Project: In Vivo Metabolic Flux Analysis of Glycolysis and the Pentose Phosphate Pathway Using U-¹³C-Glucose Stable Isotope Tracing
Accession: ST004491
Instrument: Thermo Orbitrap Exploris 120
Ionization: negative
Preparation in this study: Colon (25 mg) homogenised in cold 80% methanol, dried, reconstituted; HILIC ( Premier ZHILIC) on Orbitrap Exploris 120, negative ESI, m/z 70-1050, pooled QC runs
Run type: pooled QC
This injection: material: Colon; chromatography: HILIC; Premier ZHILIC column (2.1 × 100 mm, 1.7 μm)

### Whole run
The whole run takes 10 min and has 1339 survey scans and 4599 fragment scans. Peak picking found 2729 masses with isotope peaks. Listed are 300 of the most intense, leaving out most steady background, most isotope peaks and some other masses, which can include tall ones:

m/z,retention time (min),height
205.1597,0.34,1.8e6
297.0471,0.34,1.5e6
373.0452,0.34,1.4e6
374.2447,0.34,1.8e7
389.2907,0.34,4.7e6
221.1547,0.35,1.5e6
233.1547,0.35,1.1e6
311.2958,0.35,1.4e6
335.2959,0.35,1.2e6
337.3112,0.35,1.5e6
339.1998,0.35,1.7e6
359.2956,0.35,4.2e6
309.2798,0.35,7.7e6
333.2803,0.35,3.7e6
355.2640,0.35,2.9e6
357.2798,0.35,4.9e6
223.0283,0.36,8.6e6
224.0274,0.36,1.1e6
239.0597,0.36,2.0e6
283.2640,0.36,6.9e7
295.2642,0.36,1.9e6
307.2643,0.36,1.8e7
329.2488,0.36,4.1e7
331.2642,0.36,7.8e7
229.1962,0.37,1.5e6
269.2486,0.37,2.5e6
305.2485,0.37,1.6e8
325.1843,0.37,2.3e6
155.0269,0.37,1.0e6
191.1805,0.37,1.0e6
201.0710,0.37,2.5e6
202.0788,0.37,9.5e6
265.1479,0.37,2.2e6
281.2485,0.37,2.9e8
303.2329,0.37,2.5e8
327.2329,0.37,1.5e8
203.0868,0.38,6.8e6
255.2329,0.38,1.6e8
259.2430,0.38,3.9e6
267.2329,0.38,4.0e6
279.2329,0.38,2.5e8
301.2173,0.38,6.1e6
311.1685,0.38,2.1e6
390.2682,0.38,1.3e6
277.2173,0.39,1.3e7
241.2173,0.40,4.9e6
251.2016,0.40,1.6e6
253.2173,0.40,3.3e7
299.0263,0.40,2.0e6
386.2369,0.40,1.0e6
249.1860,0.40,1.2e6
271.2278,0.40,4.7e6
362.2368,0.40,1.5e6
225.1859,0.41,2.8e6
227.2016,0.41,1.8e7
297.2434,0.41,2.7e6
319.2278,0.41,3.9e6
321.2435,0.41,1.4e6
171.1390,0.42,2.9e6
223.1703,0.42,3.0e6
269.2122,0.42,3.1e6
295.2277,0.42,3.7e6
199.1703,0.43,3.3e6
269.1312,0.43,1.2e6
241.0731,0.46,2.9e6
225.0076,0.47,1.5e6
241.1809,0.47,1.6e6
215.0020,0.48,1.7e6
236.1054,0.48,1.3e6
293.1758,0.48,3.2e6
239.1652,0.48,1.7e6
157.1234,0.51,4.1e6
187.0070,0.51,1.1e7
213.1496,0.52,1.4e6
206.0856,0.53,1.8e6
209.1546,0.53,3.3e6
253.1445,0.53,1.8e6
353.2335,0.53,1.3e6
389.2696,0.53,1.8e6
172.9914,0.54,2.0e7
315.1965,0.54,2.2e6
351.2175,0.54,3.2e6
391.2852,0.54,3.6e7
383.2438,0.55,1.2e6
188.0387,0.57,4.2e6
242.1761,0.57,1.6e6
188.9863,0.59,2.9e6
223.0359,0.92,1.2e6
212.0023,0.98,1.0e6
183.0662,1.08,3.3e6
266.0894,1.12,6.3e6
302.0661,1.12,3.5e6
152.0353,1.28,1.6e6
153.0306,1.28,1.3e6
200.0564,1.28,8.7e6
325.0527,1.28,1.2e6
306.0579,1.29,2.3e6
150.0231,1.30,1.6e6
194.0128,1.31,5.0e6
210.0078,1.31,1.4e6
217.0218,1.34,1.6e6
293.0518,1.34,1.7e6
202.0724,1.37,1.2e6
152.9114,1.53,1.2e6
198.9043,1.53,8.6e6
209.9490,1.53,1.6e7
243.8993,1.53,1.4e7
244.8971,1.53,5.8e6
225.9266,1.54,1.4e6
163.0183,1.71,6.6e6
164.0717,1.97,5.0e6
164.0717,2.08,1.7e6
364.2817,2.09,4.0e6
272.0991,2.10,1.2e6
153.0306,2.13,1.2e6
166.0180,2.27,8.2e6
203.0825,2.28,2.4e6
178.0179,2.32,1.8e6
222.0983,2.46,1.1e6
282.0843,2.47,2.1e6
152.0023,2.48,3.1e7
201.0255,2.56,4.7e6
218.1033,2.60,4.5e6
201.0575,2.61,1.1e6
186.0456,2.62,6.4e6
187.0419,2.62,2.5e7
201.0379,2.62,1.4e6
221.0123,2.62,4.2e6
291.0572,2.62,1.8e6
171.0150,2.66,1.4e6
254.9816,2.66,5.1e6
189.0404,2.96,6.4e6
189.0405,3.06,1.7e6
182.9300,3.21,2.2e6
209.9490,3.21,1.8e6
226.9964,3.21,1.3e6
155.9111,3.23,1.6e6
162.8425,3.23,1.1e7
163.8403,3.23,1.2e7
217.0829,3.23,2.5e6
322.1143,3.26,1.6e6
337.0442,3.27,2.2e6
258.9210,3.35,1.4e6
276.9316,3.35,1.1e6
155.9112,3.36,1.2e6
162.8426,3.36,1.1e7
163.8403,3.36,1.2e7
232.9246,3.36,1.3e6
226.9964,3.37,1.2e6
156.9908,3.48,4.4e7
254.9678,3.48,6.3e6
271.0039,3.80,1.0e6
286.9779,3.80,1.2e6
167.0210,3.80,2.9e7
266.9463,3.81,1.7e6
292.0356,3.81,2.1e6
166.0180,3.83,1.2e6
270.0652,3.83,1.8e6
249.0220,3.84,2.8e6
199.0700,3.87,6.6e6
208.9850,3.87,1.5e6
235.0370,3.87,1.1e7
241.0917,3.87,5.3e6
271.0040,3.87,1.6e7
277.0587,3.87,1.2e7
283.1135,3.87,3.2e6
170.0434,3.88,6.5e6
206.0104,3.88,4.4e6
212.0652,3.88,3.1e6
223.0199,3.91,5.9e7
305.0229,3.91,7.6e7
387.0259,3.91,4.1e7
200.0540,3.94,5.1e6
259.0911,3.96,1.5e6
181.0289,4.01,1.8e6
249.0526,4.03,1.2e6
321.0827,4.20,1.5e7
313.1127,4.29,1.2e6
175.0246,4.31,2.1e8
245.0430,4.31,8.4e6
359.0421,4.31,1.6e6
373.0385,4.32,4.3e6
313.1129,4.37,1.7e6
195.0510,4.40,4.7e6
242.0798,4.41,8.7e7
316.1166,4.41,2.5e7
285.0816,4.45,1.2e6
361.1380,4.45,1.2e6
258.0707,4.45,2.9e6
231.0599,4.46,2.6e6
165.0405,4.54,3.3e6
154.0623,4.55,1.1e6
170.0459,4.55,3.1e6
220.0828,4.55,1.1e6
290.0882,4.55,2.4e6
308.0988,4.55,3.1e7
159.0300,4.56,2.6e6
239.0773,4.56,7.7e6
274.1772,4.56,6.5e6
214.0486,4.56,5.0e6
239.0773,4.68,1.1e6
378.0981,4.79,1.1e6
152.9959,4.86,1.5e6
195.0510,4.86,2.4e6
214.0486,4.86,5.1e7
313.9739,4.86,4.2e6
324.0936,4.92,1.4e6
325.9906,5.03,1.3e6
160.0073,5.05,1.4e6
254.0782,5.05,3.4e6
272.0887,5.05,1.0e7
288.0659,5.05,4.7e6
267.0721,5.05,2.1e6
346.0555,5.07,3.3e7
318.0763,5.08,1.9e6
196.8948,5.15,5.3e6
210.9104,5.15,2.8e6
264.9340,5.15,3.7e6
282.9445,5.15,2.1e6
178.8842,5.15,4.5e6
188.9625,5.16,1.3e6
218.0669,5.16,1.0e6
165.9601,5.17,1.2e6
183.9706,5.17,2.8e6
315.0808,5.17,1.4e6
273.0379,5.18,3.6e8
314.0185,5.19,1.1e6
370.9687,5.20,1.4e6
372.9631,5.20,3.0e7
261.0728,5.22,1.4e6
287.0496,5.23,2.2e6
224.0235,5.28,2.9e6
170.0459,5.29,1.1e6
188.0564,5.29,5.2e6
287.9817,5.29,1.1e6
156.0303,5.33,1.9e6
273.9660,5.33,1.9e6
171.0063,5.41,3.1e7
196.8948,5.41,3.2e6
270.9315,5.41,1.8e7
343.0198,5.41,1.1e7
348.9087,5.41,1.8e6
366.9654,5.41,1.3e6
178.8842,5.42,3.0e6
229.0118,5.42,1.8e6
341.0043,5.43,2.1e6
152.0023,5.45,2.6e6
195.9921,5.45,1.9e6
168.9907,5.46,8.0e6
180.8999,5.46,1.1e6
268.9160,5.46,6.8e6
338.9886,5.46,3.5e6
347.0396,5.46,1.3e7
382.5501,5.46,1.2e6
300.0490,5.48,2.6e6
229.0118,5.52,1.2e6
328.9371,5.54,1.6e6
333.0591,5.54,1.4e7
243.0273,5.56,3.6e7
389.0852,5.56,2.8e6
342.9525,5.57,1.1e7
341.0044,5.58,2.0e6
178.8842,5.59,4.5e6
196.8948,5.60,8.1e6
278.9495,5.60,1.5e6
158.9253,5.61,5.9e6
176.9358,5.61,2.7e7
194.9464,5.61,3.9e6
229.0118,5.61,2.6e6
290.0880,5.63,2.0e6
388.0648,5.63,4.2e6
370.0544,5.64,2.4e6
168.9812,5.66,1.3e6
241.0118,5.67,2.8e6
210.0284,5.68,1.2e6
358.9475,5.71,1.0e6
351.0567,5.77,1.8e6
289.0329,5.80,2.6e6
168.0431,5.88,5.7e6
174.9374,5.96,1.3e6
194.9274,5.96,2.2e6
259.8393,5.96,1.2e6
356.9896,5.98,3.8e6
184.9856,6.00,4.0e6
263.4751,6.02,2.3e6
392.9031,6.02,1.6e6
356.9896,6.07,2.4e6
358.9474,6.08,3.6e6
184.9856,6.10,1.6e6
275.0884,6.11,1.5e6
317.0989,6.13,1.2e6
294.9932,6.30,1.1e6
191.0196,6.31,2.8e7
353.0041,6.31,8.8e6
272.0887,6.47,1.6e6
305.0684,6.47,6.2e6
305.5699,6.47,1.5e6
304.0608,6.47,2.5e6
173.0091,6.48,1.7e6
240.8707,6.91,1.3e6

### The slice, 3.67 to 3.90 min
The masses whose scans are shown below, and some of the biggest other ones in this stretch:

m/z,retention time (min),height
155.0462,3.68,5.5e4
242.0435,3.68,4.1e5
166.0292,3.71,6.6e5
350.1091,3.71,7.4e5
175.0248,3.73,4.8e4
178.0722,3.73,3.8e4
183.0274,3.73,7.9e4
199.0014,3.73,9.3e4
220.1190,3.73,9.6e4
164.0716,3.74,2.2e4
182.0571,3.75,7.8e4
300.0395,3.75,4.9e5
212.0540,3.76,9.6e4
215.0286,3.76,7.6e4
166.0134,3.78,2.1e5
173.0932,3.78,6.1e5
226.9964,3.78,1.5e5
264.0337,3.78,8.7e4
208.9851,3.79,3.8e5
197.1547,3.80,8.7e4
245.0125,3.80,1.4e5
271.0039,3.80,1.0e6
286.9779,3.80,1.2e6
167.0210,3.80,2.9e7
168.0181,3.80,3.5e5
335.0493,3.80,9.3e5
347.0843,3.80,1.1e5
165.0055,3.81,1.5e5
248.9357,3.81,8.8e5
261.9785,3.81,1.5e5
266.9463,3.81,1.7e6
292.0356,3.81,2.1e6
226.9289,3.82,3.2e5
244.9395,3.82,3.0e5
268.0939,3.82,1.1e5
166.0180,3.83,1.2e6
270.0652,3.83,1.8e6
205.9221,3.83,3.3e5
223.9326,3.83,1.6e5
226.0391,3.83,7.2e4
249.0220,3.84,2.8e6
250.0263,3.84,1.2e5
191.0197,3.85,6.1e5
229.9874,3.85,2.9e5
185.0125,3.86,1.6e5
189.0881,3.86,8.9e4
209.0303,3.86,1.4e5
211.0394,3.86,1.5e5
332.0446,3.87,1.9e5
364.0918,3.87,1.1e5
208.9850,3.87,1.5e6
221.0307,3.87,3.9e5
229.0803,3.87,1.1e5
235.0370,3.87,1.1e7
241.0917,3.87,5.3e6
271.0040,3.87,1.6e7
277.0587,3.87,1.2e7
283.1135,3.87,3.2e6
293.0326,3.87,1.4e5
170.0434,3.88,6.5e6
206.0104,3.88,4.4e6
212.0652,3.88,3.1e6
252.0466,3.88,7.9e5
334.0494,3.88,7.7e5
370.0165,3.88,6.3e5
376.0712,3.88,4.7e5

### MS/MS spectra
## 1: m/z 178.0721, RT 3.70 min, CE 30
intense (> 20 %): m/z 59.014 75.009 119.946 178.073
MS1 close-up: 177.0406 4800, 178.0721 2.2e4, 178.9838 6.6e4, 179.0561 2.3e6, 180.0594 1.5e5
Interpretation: Ion C6H12NO5-, likely [M-H]- of C6H13NO5; structure open.
Chance of each structure for C6H13NO5 [M-H]-:
0.13 6-amino-2,3,4-trihydroxyhexanoic acid, NCCC(O)C(O)C(O)C(=O)O
0.04 4-amino-2,3,5-trihydroxyhexanoic acid, CC(O)C(N)C(O)C(O)C(=O)O
0.03 Glucosamine, NC1C(O)OC(CO)C(O)C1O
0.80 something else
Fragment ions:
59.014 C2H3O2-
75.009 C2H3O3-
178.073 C6H12NO5- precursor

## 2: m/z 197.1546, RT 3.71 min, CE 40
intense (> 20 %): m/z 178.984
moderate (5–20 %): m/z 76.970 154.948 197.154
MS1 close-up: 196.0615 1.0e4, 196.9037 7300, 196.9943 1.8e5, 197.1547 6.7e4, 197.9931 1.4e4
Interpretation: Ion formula probably C12H21O2-. Much of the strong signal is not assigned to this ion. The spectrum may be mixed.

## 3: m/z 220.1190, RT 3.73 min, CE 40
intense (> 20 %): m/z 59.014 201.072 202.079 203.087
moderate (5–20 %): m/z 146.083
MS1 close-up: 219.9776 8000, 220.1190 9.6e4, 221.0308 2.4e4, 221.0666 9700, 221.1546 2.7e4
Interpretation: Ion formula probably C9H18NO5-. Much of the strong signal is not assigned to this ion.

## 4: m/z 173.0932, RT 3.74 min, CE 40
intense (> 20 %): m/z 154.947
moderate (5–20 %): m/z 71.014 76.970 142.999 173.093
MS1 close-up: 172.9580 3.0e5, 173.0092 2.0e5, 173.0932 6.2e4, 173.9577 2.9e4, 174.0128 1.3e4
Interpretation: Ion C7H13N2O3-, likely [M-H]- of C7H14N2O3; structure open. Much of the strong signal is not assigned to this ion. The spectrum may be mixed.

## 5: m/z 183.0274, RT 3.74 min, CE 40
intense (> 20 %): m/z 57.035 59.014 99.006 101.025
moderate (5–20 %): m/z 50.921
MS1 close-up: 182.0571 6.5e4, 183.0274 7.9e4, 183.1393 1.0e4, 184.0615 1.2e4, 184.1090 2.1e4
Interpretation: By mass alone: 59.014 C2H3O2-, 57.035 C3H5O-. No formula scored well. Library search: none.

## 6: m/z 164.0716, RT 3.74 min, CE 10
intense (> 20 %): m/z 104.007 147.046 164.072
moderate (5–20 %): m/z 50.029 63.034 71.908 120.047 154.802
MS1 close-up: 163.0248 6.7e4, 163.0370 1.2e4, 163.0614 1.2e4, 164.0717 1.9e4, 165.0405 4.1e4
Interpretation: Ion C9H10NO2-, likely [M-H]- of C9H11NO2; structure open.

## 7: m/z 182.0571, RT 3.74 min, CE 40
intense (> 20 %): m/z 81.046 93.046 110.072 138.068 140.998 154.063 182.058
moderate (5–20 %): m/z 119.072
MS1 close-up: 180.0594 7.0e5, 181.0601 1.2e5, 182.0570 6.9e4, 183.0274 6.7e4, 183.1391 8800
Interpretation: [M-H]- of C7H9N3O3, probably 2-formamido-3-(1H-imidazol-5-yl)propanoic acid, O=CNC(Cc1cnc[nH]1)C(=O)O. Class: Carboxylic acids and derivatives.
Chance of each structure for C7H9N3O3 [M-H]-:
0.71 2-formamido-3-(1H-imidazol-5-yl)propanoic acid, O=CNC(Cc1cnc[nH]1)C(=O)O
0.29 something else
Fragment ions:
81.046 C4H5N2-
93.046 C5H5N2-
110.072 C5H8N3-
138.068 C6H8N3O-
154.063 C6H8N3O2-
182.058 C7H8N3O3- precursor

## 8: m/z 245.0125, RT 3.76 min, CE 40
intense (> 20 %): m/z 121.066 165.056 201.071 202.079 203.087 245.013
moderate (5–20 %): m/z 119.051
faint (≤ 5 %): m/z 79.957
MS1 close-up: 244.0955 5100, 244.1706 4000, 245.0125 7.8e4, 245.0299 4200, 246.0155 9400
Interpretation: Ion formula probably C9H9O6S-. The call may need more than this one scan. Much of the strong signal is not assigned to this ion.

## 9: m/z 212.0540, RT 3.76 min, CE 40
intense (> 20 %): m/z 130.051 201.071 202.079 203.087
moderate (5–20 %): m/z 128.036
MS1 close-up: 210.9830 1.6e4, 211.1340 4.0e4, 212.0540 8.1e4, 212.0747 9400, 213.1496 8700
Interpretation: By mass alone: 130.051 C5H8NO3-, 128.036 C5H6NO3-. No formula scored well. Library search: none.

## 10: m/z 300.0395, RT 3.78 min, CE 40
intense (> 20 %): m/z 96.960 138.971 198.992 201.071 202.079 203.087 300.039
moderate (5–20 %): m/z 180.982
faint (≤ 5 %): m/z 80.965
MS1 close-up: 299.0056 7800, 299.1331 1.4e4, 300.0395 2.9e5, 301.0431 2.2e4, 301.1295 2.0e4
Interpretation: The ion is C8H14NO9S-. Much of the strong signal is not assigned to this ion.

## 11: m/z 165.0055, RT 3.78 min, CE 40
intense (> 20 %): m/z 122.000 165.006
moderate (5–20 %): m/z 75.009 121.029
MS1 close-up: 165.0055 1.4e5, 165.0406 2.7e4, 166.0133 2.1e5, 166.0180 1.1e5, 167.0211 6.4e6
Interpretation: Ion C5HN4O3-, likely [M-H]- of C5H2N4O3; structure open.
Chance of each structure for C5H2N4O3 [M-H]-:
0.36 2,6-dihydroxy-7,9-dihydro-8H-purin-8-one, O=C1N=c2nc(O)nc(O)c2=N1
0.03 O=C1N=C(O)C2=[N+]([O-])C=NC2=N1 (in silico)
0.61 something else
Fragment ions:
122.000 C4N3O2-
165.006 C5HN4O3- precursor

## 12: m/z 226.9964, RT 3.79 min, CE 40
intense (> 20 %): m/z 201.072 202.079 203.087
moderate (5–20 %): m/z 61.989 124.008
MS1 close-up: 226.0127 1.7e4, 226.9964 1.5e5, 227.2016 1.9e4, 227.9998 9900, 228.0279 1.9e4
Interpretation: The ion is C6H8ClO7-. This ion alone may not settle the call. Much of the strong signal is not assigned to this ion.

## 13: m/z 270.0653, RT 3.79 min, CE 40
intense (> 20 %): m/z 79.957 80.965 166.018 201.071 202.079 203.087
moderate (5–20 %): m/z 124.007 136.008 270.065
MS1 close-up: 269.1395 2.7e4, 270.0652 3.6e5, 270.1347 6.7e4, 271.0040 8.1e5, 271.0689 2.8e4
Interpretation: Ion C8H16NO7S-, likely [M-H]- of C8H17NO7S; structure open.
Fragment ions:
80.965 HO3S-
124.007 C2H6NO3S-
136.008 C3H6NO3S-
166.018 C4H8NO4S-
270.065 C8H16NO7S- precursor

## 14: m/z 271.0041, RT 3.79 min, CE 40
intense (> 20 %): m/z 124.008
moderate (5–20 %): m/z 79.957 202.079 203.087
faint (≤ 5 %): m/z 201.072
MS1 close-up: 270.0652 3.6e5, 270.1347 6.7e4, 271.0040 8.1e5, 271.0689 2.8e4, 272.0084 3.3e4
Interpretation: The ion is C4H12N2NaO6S2-. This ion alone may not settle the call.
Fragment ions:
124.008 C2H6NO3S-

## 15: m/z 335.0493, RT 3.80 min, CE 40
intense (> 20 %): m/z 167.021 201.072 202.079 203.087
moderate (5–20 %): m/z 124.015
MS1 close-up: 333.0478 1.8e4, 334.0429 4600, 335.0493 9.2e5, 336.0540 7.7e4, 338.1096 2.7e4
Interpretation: The ion is C10H7N8O6-. This ion alone may not settle the call. Much of the strong signal is not assigned to this ion.

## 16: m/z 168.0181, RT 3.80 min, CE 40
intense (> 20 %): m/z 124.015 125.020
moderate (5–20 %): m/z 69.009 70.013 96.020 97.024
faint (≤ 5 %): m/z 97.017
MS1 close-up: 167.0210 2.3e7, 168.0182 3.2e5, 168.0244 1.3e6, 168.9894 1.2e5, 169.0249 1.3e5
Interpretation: By mass alone: 96.020 C3H2N3O-, 69.009 C2HN2O-. No formula scored well. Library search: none. The spectrum may be mixed.

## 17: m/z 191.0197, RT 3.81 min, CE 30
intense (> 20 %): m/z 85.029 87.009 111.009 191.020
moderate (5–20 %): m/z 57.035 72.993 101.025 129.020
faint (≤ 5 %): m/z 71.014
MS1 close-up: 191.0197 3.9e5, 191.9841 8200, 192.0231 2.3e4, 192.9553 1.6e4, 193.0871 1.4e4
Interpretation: C6H8O7, seen as [M-H]-. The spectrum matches Citric acid, O=C(O)CC(O)(CC(=O)O)C(=O)O (MSI level 2). Compound class: Carboxylic acids and derivatives.
Fragment ions:
57.035 C3H5O-
85.029 C4H5O2-
87.009 C3H3O3-
111.009 C5H3O3-
129.020 C5H5O4-
191.020 C6H7O7- precursor

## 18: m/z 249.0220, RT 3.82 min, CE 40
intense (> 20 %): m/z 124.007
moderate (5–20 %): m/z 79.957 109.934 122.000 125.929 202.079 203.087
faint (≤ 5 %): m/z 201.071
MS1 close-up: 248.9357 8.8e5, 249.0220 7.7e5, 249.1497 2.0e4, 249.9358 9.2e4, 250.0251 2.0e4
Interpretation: The ion is C4H13N2O6S2-.
Fragment ions:
124.007 C2H6NO3S-

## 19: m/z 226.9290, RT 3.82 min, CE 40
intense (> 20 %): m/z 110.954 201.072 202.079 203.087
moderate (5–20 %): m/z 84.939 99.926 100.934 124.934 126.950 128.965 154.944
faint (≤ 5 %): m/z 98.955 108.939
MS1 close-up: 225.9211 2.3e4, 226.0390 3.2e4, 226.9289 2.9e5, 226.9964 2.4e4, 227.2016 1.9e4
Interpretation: Likely inorganic or metal-containing ion.

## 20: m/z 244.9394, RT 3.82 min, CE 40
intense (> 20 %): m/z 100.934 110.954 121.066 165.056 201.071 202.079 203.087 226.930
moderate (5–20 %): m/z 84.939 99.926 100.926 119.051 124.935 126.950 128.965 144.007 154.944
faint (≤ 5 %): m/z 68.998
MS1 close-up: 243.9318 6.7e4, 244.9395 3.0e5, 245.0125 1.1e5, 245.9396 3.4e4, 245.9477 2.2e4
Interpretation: Precursor loses H2O to 226.930. No formula scored well. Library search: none.

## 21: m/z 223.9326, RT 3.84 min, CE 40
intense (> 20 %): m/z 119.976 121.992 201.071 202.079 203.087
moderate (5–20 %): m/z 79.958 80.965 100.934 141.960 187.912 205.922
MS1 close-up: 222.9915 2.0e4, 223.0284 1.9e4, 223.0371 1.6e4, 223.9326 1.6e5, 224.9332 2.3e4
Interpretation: Likely inorganic or metal-containing ion. This scan alone may not settle the call.

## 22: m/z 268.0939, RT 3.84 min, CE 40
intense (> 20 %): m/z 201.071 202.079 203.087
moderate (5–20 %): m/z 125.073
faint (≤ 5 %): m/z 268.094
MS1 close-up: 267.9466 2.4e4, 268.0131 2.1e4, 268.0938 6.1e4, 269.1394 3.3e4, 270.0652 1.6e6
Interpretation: Candidate ion formulas, none certain: C17H12F2N-, score 0.09. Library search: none.

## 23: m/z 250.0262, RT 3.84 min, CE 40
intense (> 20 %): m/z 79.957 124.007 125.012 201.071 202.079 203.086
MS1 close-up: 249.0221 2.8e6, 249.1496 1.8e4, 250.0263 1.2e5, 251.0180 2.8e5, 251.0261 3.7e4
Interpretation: Ion formula probably C4H13N2O6S2-. The selected precursor is its M+1 isotope peak.

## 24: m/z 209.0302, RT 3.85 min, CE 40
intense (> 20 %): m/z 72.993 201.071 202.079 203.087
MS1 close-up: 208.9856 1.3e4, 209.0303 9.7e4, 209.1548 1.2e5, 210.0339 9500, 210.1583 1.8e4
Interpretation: The ion is C6H9O8-. Much of the strong signal is not assigned to this ion. The spectrum may be mixed.

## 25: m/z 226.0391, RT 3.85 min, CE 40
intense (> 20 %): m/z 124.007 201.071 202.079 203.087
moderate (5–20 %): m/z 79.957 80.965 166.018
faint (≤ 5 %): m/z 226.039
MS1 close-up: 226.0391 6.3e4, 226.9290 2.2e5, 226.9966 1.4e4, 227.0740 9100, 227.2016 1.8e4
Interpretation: Ion formula probably C6H12NO6S-. This ion alone may not settle the call. Much of the strong signal is not assigned to this ion.

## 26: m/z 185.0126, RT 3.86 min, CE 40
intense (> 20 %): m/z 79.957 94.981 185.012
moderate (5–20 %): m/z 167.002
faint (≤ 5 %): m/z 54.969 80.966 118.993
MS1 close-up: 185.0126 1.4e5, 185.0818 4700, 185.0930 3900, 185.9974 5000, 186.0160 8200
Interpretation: Ion C4H9O6S-, likely [M-H]- of C4H10O6S; structure open.
Chance of each structure for C4H10O6S [M-H]-:
0.16 O=S(=O)(O)CC(O)C(O)CO (in silico)
0.06 2,3-dihydroxypropoxymethanesulfonic acid, O=S(=O)(O)COCC(O)CO
0.04 O=S(=O)(O)C(CO)C(O)CO (in silico)
0.74 something else
Fragment ions:
80.966 HO3S-
94.981 CH3O3S-
167.002 C4H7O5S-
185.012 C4H9O6S- precursor

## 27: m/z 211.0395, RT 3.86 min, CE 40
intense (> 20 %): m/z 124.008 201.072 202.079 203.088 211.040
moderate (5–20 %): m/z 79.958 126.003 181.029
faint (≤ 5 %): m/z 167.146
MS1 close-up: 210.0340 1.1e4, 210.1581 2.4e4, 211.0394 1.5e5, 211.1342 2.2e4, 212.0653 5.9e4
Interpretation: The ion is C5H11N2O5S-. Much of the strong signal is not assigned to this ion.

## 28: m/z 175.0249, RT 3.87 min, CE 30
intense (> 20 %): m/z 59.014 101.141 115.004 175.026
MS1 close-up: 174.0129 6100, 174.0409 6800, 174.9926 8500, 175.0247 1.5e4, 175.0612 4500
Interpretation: The ion is C6H7O6-.
Fragment ions:
59.014 C2H3O2-
115.004 C4H3O4-
175.026 C6H7O6- precursor

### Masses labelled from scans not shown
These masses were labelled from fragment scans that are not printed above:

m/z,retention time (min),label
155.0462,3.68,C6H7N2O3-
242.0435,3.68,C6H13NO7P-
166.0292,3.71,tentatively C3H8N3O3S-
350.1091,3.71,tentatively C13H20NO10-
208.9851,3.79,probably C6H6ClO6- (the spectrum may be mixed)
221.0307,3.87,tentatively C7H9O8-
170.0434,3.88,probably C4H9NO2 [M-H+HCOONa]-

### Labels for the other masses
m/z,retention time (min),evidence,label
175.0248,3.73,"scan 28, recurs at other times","C6H7O6- (perhaps background, or a peak's tail)"
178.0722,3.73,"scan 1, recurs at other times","probably C6H13NO5 [M-H]- (perhaps background, or a peak's tail)"
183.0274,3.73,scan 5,unassigned
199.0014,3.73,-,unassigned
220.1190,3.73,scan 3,tentatively C9H18NO5- (the spectrum may be mixed)
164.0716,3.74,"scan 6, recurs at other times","probably C9H11NO2 [M-H]- (perhaps background, or a peak's tail)"
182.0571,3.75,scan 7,"likely 2-formamido-3-(1H-imidazol-5-yl)propanoic acid, C7H9N3O3 [M-H]-"
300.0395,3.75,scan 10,probably C8H14NO9S- (the spectrum may be mixed)
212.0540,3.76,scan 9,unassigned
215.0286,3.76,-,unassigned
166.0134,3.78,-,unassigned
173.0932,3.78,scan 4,probably C7H14N2O3 [M-H]- (the spectrum may be mixed)
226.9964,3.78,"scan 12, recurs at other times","probably C6H8ClO7- (the spectrum may be mixed) (perhaps background, or a peak's tail)"
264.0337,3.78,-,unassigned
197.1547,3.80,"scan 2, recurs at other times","tentatively C12H21O2- (the spectrum may be mixed) (perhaps background, or a peak's tail)"
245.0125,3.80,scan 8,tentatively C9H9O6S- (the spectrum may be mixed)
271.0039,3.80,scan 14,probably C4H12N2NaO6S2-
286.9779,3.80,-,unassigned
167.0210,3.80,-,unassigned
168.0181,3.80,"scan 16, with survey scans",probably an isotope peak of 167.0210
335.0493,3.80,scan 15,probably C10H7N8O6- (the spectrum may be mixed)
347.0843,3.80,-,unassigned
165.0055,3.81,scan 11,probably C5H2N4O3 [M-H]-
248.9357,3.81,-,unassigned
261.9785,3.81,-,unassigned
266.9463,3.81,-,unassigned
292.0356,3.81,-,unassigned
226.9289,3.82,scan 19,probably an inorganic or metal-containing ion
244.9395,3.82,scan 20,unassigned
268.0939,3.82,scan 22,unassigned
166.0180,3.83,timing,probably an in-source fragment of the molecule that gives 270.0652 (C8H17NO7S)
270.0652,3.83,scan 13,probably C8H17NO7S [M-H]-
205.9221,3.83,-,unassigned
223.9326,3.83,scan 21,probably an inorganic or metal-containing ion
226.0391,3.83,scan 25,tentatively C6H12NO6S- (the spectrum may be mixed)
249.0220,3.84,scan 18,C4H13N2O6S2-
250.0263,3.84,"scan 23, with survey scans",probably an isotope peak of 249.0220
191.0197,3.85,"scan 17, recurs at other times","putatively Citric acid, C6H8O7 [M-H]- (perhaps background, or a peak's tail)"
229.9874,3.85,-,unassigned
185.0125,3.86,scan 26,probably C4H10O6S [M-H]-
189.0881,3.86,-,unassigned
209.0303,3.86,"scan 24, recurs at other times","probably C6H9O8- (the spectrum may be mixed) (perhaps background, or a peak's tail)"
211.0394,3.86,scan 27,probably C5H11N2O5S- (the spectrum may be mixed)
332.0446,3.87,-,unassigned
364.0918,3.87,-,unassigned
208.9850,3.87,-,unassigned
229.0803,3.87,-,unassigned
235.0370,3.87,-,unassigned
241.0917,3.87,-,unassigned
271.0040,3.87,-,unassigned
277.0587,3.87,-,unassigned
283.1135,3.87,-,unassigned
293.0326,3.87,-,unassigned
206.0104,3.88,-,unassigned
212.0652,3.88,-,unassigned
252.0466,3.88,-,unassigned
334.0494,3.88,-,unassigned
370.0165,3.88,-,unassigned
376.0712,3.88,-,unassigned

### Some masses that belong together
- At 3.83 min, 2 masses probably come from one molecule, C8H17NO7S: 270.0652 [M-H]- and 166.0180 fragment.